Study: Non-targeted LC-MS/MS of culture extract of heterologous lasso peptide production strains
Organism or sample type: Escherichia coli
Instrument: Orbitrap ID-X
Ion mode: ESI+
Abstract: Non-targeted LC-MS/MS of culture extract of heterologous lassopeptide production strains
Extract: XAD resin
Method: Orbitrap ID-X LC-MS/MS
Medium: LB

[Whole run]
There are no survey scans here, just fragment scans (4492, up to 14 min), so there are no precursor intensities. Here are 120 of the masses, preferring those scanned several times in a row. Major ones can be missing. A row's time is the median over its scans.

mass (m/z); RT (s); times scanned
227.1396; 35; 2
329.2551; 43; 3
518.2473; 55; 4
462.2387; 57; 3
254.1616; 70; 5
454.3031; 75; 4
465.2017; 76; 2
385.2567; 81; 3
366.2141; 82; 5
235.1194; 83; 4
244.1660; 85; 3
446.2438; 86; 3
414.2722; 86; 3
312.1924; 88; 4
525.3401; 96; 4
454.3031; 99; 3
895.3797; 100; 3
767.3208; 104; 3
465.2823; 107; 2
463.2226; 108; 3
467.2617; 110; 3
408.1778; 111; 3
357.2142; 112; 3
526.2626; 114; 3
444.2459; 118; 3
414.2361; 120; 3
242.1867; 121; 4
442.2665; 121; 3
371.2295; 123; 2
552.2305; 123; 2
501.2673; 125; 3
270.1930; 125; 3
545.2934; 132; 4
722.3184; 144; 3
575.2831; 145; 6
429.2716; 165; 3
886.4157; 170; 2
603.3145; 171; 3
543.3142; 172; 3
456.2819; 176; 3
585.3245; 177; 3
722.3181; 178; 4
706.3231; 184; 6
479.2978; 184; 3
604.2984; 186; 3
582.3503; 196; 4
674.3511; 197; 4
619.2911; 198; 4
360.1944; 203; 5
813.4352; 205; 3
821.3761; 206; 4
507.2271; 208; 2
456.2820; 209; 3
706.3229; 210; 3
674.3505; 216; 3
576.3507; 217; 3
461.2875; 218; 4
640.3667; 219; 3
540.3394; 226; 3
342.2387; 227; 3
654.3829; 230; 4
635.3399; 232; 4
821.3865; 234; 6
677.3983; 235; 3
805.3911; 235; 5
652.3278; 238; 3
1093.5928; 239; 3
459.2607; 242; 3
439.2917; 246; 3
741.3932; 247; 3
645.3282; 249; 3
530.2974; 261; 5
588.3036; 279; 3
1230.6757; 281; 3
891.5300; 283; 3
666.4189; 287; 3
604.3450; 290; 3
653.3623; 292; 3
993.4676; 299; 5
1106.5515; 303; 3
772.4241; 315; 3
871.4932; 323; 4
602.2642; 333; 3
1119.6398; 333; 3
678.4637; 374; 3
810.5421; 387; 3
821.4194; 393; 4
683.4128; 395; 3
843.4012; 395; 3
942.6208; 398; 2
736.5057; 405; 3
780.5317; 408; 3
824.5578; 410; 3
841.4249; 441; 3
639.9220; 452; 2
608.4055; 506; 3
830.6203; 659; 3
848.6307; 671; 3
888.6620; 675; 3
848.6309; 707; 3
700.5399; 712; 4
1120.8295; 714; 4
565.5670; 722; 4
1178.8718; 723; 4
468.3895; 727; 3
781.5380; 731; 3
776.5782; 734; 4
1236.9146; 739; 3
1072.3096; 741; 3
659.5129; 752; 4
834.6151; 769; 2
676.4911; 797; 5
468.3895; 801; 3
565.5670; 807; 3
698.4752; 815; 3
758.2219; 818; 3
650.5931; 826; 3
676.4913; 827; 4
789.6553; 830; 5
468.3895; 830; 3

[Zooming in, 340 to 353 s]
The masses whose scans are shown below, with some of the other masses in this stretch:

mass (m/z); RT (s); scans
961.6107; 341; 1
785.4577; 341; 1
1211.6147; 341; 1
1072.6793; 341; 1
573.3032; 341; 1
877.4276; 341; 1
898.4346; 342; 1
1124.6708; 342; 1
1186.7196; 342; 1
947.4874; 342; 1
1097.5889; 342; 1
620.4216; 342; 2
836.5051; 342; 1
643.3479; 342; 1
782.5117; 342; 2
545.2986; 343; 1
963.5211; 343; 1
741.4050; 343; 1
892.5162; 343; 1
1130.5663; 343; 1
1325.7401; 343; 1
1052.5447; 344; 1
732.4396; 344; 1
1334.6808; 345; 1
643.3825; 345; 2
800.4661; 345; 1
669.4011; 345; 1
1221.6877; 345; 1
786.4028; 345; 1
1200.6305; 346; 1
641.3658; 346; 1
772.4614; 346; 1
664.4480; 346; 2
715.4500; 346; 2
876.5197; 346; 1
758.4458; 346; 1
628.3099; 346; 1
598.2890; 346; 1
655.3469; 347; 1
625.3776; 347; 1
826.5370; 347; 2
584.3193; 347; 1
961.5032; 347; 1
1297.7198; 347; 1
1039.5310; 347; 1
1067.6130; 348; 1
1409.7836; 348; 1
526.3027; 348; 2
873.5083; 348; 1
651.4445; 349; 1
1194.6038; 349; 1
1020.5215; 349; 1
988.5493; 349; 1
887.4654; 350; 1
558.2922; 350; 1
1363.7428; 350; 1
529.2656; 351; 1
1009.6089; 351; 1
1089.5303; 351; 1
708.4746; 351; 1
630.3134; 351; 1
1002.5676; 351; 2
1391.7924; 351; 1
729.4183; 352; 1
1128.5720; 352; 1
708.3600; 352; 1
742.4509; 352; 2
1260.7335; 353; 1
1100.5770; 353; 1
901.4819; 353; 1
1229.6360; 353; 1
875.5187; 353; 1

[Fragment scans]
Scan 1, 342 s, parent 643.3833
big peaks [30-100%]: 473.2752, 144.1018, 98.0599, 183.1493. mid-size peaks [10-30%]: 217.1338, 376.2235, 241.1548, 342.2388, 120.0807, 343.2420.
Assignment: Likely formula C33H50N6O7 ([M+H]+, ion C33H51N6O7+). This scan alone may not settle the call.
Fragment ions:
m/z 473.2752 C25H37N4O5+
m/z 376.2235 C20H30N3O4+
m/z 343.2420 C26H31+
m/z 342.2388 C17H32N3O4+
m/z 241.1548 C12H21N2O3+
m/z 217.1338 C13H17N2O+
m/z 183.1493 C10H19N2O+
m/z 144.1018 C7H14NO2+
m/z 120.0807 C8H10N+
m/z 98.0599 C5H8NO+
Chance of each structure for C33H50N6O7 [M+H]+:
CCC(C)C(NC(=O)C1CCCN1C(=O)C(Cc1ccccc1)NC(=O)C1CCCN1C(=O)CN)C(=O)NC(CC(C)C)C(=O)O: 0.13
CCC(C)C(NC(=O)C(NC(=O)C1CCCN1C(=O)C(Cc1ccccc1)NC(=O)C1CCCN1C(=O)CN)C(C)CC)C(=O)O: 0.07
not listed: 0.80

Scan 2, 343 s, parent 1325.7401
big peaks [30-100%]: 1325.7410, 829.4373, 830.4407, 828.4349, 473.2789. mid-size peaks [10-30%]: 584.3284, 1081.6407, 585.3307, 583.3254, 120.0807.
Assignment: By mass alone: 120.0807 C8H10N+.

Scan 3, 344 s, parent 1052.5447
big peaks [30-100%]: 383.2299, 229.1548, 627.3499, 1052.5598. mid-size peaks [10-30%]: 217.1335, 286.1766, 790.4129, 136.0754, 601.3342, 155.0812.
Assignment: By mass alone: 155.0812 C7H11N2O2+, 136.0754 C8H10NO+.

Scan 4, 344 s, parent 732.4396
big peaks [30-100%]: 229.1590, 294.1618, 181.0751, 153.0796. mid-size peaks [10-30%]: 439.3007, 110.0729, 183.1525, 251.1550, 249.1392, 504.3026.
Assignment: Ion formula probably C35H58N9O8+.
Fragment ions:
m/z 294.1618 C20H22O2+•
m/z 251.1550 C17H19N2+
m/z 249.1392 C17H17N2+
m/z 229.1590 C16H21O+
m/z 181.0751 C12H9N2+

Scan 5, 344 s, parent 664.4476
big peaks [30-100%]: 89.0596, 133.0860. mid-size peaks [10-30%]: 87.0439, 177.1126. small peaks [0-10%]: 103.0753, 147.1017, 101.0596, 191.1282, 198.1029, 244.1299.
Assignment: Ion formula probably C30H66NO14+.
Fragment ions:
m/z 191.1282 C9H19O4+
m/z 177.1126 C8H17O4+
m/z 147.1017 C7H15O3+
m/z 133.0860 C6H13O3+
m/z 103.0753 C5H11O2+
m/z 101.0596 C5H9O2+
m/z 89.0596 C4H9O2+
m/z 87.0439 C4H7O2+

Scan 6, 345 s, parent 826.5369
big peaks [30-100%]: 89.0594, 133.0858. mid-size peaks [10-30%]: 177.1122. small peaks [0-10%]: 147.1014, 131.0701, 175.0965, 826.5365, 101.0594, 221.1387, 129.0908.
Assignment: Likely formula C37H76O18 ([M+NH4]+, ion C37H80NO18+). Class: Organooxygen compounds.
Fragment ions:
m/z 826.5365 precursor
m/z 221.1387 C10H21O5+
m/z 177.1122 C8H17O4+
m/z 175.0965 C8H15O4+
m/z 147.1014 C7H15O3+
m/z 133.0858 C6H13O3+
m/z 131.0701 C6H11O3+
m/z 129.0908 C7H13O2+
m/z 101.0594 C5H9O2+
m/z 89.0594 C4H9O2+

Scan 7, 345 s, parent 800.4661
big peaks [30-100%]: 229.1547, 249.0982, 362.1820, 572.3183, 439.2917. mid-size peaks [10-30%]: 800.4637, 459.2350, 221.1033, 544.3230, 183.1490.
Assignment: Likely formula C39H61N9O9 ([M+H]+, ion C39H62N9O9+).
Fragment ions:
m/z 800.4637 precursor
m/z 572.3183 C28H42N7O6+
m/z 249.0982 C11H13N4O3+
m/z 229.1547 C11H21N2O3+
m/z 221.1033 C10H13N4O2+
m/z 183.1490 C10H19N2O+

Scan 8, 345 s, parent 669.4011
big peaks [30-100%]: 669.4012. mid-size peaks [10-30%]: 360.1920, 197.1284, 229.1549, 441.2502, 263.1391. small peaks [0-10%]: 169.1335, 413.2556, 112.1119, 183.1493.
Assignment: By mass alone: 169.1335 C9H17N2O+, 112.1119 C7H14N+.

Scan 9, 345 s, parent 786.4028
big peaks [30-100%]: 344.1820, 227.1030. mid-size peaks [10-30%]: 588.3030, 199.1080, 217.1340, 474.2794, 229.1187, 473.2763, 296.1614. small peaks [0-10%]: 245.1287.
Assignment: Likely formula C38H55N7O11 ([M+H]+, ion C38H56N7O11+).
Fragment ions:
m/z 588.3030 C29H42N5O8+
m/z 245.1287 C14H17N2O2+
m/z 217.1340 C13H17N2O+
m/z 199.1080 C9H15N2O3+

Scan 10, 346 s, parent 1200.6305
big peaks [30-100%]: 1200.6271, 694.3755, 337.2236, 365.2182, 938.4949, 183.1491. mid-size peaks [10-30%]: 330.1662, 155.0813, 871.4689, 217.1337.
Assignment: By mass alone: 155.0813 C7H11N2O2+.

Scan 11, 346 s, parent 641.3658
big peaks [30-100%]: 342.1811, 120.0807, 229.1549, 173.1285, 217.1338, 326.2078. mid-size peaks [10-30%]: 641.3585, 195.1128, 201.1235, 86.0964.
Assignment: Ion formula probably C33H49N6O7+.
Fragment ions:
m/z 641.3585 precursor
m/z 342.1811 C19H24N3O3+
m/z 326.2078 C16H28N3O4+
m/z 229.1549 C11H21N2O3+
m/z 217.1338 C13H17N2O+
m/z 201.1235 C9H17N2O3+
m/z 195.1128 C10H15N2O2+
m/z 173.1285 C8H17N2O2+
m/z 120.0807 C8H10N+
m/z 86.0964 C5H12N+

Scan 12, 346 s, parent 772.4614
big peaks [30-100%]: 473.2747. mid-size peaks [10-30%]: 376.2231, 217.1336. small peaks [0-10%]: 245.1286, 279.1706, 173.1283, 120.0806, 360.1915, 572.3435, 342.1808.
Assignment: Likely formula C39H61N7O9 ([M+H]+, ion C39H62N7O9+). Class: Polypeptides.
Fragment ions:
m/z 572.3435 C30H46N5O6+
m/z 360.1915 C19H26N3O4+
m/z 342.1808 C19H24N3O3+
m/z 279.1706 C15H23N2O3+
m/z 245.1286 C14H17N2O2+
m/z 217.1336 C13H17N2O+
m/z 173.1283 C8H17N2O2+
m/z 120.0806 C8H10N+

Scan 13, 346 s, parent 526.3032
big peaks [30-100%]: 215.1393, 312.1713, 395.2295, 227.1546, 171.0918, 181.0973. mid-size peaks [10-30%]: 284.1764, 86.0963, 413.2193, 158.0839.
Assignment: Ion formula probably C28H40N5O5+.
Fragment ions:
m/z 413.2193 C22H29N4O4+
m/z 395.2295 C19H31N4O5+
m/z 312.1713 C18H22N3O2+
m/z 284.1764 C17H22N3O+
m/z 227.1546 C15H19N2+
m/z 215.1393 C10H19N2O3+
m/z 181.0973 C9H13N2O2+
m/z 171.0918 C11H11N2+
m/z 158.0839 C10H10N2+•
m/z 86.0963 C5H12N+
Chance of each structure for C28H39N5O5 [M+H]+:
CC(C)CC1NC(C(=O)NCC(=O)N2CCCC2C(=O)NC(C(=O)O)C(C)C)Cc2c[nH]c3cccc1c23 (in silico): 0.11
not listed: 0.89

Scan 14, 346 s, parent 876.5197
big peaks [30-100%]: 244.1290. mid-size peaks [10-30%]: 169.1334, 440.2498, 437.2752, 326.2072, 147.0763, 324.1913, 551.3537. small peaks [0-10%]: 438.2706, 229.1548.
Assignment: By mass alone: 169.1334 C9H17N2O+, 147.0763 C5H11N2O3+.

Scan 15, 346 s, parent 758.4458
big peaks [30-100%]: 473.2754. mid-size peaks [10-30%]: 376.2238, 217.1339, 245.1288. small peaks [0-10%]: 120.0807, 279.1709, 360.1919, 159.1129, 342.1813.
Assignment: By mass alone: 159.1129 C7H15N2O2+, 120.0807 C8H10N+.

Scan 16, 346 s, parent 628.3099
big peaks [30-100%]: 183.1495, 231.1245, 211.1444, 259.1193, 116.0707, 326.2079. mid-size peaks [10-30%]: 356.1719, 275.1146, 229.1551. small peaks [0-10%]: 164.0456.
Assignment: Likely formula C30H41N7O8 ([M+H]+, ion C30H42N7O8+).
Fragment ions:
m/z 356.1719 C18H22N5O3+
m/z 275.1146 C13H15N4O3+
m/z 259.1193 C13H15N4O2+
m/z 231.1245 C12H15N4O+
m/z 229.1551 C11H21N2O3+
m/z 211.1444 C11H19N2O2+
m/z 183.1495 C10H19N2O+
m/z 164.0456 C7H6N3O2+
m/z 116.0707 C5H10NO2+

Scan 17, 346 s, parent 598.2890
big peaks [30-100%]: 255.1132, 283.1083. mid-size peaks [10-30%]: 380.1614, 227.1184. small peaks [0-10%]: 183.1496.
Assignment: Likely formula C30H39N5O8 ([M+H]+, ion C30H40N5O8+).
Fragment ions:
m/z 380.1614 C21H22N3O4+
m/z 283.1083 C16H15N2O3+
m/z 255.1132 C15H15N2O2+
m/z 227.1184 C14H15N2O+
m/z 183.1496 C10H19N2O+

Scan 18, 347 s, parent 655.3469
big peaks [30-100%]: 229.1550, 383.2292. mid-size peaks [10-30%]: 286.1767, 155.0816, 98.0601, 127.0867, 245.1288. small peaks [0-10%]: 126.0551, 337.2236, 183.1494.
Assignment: By mass alone: 155.0816 C7H11N2O2+, 127.0867 C6H11N2O+, 126.0551 C6H8NO2+, 98.0601 C5H8NO+. Ranked ion formulas (unconfirmed): C33H47N6O8+ 0.09.

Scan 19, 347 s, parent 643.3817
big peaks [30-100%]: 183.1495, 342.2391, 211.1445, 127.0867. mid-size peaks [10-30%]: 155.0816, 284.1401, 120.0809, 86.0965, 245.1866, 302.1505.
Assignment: Likely formula C33H50N6O7 ([M+H]+, ion C33H51N6O7+). Class: Polypeptides.
Fragment ions:
m/z 342.2391 C17H32N3O4+
m/z 302.1505 C16H20N3O3+
m/z 284.1401 C16H18N3O2+
m/z 245.1866 C12H25N2O3+
m/z 211.1445 C11H19N2O2+
m/z 183.1495 C10H19N2O+
m/z 155.0816 C7H11N2O2+
m/z 127.0867 C6H11N2O+
m/z 120.0809 C8H10N+
m/z 86.0965 C5H12N+
Chance of each structure for C33H50N6O7 [M+H]+:
CCC(C)C(NC(=O)C(NC(=O)C1CCCN1C(=O)C(Cc1ccccc1)NC(=O)C1CCCN1C(=O)CN)C(C)CC)C(=O)O: 0.09
CCC(C)C(NC(=O)C1CCCN1C(=O)C(Cc1ccccc1)NC(=O)C1CCCN1C(=O)CN)C(=O)NC(CC(C)C)C(=O)O: 0.03
not listed: 0.88

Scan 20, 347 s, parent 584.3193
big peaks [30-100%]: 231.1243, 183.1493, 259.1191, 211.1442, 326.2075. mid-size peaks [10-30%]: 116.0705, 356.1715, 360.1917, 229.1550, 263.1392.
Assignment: Ion formula probably C29H42N7O6+.
Fragment ions:
m/z 356.1715 C18H22N5O3+
m/z 263.1392 C14H19N2O3+
m/z 259.1191 C13H15N4O2+
m/z 231.1243 C12H15N4O+
m/z 229.1550 C11H21N2O3+
m/z 211.1442 C11H19N2O2+
m/z 183.1493 C10H19N2O+
m/z 116.0705 C5H10NO2+

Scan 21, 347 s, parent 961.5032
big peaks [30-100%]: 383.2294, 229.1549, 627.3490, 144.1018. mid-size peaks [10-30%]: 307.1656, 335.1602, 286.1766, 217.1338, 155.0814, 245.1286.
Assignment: Likely formula C49H68N8O12 ([M+H]+, ion C49H69N8O12+). Class: Carboxylic acids and derivatives.
Fragment ions:
m/z 245.1286 C14H17N2O2+
m/z 229.1549 C11H21N2O3+
m/z 217.1338 C13H17N2O+
m/z 155.0814 C7H11N2O2+
m/z 144.1018 C7H14NO2+

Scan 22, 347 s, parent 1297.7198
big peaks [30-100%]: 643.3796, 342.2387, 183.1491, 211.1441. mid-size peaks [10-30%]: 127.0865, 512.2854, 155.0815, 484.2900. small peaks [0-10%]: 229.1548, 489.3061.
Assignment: By mass alone: 155.0815 C7H11N2O2+, 127.0865 C6H11N2O+.

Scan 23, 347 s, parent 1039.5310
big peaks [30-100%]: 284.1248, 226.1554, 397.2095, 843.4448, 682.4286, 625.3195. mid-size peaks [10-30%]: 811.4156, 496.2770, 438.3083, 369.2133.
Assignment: Unknown.

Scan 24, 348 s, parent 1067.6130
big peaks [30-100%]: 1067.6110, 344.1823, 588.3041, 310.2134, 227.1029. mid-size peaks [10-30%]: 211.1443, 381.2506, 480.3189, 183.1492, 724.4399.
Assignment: No confident match or formula.

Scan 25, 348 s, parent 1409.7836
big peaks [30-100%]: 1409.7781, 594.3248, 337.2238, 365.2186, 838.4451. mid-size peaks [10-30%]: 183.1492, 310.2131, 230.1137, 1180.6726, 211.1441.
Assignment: Unassigned.

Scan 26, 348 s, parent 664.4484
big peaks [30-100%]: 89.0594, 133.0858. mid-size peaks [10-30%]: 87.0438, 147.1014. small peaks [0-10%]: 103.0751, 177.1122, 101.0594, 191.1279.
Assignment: Likely formula C30H62O14 ([M+NH4]+, ion C30H66NO14+). Class: Organooxygen compounds.
Fragment ions:
m/z 191.1279 C9H19O4+
m/z 177.1122 C8H17O4+
m/z 147.1014 C7H15O3+
m/z 133.0858 C6H13O3+
m/z 103.0751 C5H11O2+
m/z 101.0594 C5H9O2+
m/z 89.0594 C4H9O2+
m/z 87.0438 C4H7O2+

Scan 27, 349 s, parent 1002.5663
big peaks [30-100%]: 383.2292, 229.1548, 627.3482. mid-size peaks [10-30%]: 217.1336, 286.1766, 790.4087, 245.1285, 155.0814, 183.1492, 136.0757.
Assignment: Likely formula C52H75N9O11 ([M+H]+, ion C52H76N9O11+).
Fragment ions:
m/z 790.4087 C36H56N9O11+
m/z 245.1285 C14H17N2O2+
m/z 229.1548 C11H21N2O3+
m/z 217.1336 C13H17N2O+
m/z 183.1492 C10H19N2O+
m/z 155.0814 C7H11N2O2+
m/z 136.0757 C8H10NO+

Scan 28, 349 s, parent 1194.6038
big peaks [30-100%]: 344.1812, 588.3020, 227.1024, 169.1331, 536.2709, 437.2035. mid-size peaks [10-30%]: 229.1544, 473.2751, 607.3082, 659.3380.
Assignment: Unassigned.

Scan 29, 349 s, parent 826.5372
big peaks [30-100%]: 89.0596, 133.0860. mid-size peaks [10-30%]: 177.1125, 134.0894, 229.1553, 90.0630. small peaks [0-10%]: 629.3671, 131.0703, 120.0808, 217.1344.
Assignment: Likely formula C37H76O18 ([M+NH4]+, ion C37H80NO18+). Class: Organooxygen compounds.
Fragment ions:
m/z 177.1125 C8H17O4+
m/z 133.0860 C6H13O3+
m/z 131.0703 C6H11O3+
m/z 89.0596 C4H9O2+

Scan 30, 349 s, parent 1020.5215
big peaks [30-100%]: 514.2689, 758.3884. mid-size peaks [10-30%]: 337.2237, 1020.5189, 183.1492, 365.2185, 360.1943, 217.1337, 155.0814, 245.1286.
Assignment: By mass alone: 155.0814 C7H11N2O2+.

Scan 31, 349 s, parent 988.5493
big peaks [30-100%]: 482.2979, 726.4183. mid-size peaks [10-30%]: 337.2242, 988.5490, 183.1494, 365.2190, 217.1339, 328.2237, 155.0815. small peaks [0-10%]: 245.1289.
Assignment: Likely formula C51H73N9O11 ([M+H]+, ion C51H74N9O11+).
Fragment ions:
m/z 988.5490 precursor
m/z 337.2242 C17H29N4O3+
m/z 245.1289 C14H17N2O2+
m/z 217.1339 C13H17N2O+
m/z 183.1494 C10H19N2O+
m/z 155.0815 C7H11N2O2+

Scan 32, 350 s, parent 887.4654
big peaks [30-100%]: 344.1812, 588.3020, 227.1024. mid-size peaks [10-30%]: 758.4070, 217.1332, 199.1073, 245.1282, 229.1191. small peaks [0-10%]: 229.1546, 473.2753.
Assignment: Ion formula probably C46H63N8O10+. Another ion of the same compound would help confirm this.
Fragment ions:
m/z 758.4070 C37H56N7O10+
m/z 588.3020 C29H42N5O8+
m/z 344.1812 C15H26N3O6+
m/z 245.1282 C14H17N2O2+
m/z 229.1546 C11H21N2O3+
m/z 227.1024 C10H15N2O4+
m/z 217.1332 C13H17N2O+
m/z 199.1073 C9H15N2O3+

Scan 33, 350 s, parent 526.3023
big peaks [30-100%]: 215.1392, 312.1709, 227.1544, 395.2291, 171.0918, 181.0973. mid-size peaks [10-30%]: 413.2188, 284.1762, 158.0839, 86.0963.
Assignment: Ion formula probably C28H40N5O5+.
Fragment ions:
m/z 413.2188 C22H29N4O4+
m/z 395.2291 C19H31N4O5+
m/z 312.1709 C18H22N3O2+
m/z 284.1762 C17H22N3O+
m/z 227.1544 C15H19N2+
m/z 215.1392 C10H19N2O3+
m/z 181.0973 C9H13N2O2+
m/z 171.0918 C11H11N2+
m/z 158.0839 C10H10N2+•
m/z 86.0963 C5H12N+

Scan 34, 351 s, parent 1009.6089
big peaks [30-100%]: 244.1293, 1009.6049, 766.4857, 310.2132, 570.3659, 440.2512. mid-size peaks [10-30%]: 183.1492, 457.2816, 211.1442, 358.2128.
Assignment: No confident match or formula.

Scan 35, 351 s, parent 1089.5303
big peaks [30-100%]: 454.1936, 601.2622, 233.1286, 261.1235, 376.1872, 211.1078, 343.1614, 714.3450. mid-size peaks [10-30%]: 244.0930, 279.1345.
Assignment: Not annotated.

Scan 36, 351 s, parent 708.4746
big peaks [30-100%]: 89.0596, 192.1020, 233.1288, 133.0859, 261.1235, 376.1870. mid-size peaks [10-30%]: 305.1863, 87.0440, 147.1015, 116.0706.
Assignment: Ion formula probably C32H70NO15+. Class: Organooxygen compounds. This scan alone may not settle the call.
Fragment ions:
m/z 376.1870 C21H28O6+•
m/z 192.1020 C11H14NO2+
m/z 147.1015 C7H15O3+
m/z 133.0859 C6H13O3+
m/z 89.0596 C4H9O2+
m/z 87.0440 C4H7O2+

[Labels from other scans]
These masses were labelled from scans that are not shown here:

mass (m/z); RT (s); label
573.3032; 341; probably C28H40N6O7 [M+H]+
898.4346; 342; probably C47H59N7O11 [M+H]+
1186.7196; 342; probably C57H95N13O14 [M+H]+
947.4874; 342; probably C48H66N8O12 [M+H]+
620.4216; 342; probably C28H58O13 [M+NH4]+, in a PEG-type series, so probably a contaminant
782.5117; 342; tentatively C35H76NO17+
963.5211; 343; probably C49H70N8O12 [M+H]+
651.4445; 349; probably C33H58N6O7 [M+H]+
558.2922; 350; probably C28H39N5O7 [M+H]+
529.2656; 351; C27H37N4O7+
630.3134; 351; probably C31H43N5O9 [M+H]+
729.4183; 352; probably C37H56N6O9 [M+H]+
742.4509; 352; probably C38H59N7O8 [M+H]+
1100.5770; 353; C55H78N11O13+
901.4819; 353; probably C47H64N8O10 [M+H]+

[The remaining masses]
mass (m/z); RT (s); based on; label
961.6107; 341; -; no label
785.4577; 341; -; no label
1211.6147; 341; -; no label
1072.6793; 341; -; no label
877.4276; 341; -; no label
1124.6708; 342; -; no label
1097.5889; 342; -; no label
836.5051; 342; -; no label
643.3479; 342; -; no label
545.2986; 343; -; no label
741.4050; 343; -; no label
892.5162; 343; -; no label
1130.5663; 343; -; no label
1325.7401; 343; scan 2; no label
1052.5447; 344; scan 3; no label
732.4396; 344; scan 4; tentatively C35H58N9O8+
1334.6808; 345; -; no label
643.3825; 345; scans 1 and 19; probably C33H50N6O7 [M+H]+
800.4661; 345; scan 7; probably C39H61N9O9 [M+H]+
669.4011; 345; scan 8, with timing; probably [M+Na]+ of the molecule that gives 664.4480 (C30H62O14), in a PEG-type series, so probably a contaminant
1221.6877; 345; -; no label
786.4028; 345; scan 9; probably C38H55N7O11 [M+H]+
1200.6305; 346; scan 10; no label
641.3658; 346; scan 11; tentatively C33H49N6O7+
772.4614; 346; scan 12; probably C39H61N7O9 [M+H]+
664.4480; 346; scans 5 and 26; probably C30H62O14 [M+NH4]+, in a PEG-type series, so probably a contaminant
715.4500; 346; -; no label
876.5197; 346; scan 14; no label
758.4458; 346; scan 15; no label
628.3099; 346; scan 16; probably C30H41N7O8 [M+H]+
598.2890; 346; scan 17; probably C30H39N5O8 [M+H]+
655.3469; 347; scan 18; no label
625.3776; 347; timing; probably [M+Na]+ of the molecule that gives 620.4216 (C28H58O13), in a PEG-type series, so probably a contaminant
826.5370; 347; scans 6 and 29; probably C37H76O18 [M+NH4]+
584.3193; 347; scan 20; tentatively C29H42N7O6+
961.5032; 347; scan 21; probably C49H68N8O12 [M+H]+
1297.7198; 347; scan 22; no label
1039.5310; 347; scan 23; no label
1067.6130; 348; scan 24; no label
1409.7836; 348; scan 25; no label
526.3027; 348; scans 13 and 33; tentatively C28H40N5O5+
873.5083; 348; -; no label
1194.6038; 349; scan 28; no label
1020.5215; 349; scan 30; no label
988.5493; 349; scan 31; probably C51H73N9O11 [M+H]+
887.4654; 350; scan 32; tentatively C46H63N8O10+
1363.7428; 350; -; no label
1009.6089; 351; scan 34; no label
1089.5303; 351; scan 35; no label
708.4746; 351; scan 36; tentatively C32H70NO15+, in a PEG-type series, so probably a contaminant
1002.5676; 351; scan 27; probably C52H75N9O11 [M+H]+
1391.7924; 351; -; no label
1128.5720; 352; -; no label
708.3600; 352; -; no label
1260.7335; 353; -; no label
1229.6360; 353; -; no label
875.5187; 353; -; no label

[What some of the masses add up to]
- At 342 s, 2 masses probably come from one molecule, C28H58O13, in a PEG-type series, so probably a contaminant: 620.4216 [M+NH4]+ and 625.3776 [M+Na]+.
- At 346 s, 2 masses probably come from one molecule, C30H62O14, in a PEG-type series, so probably a contaminant: 664.4480 [M+NH4]+ and 669.4011 [M+Na]+.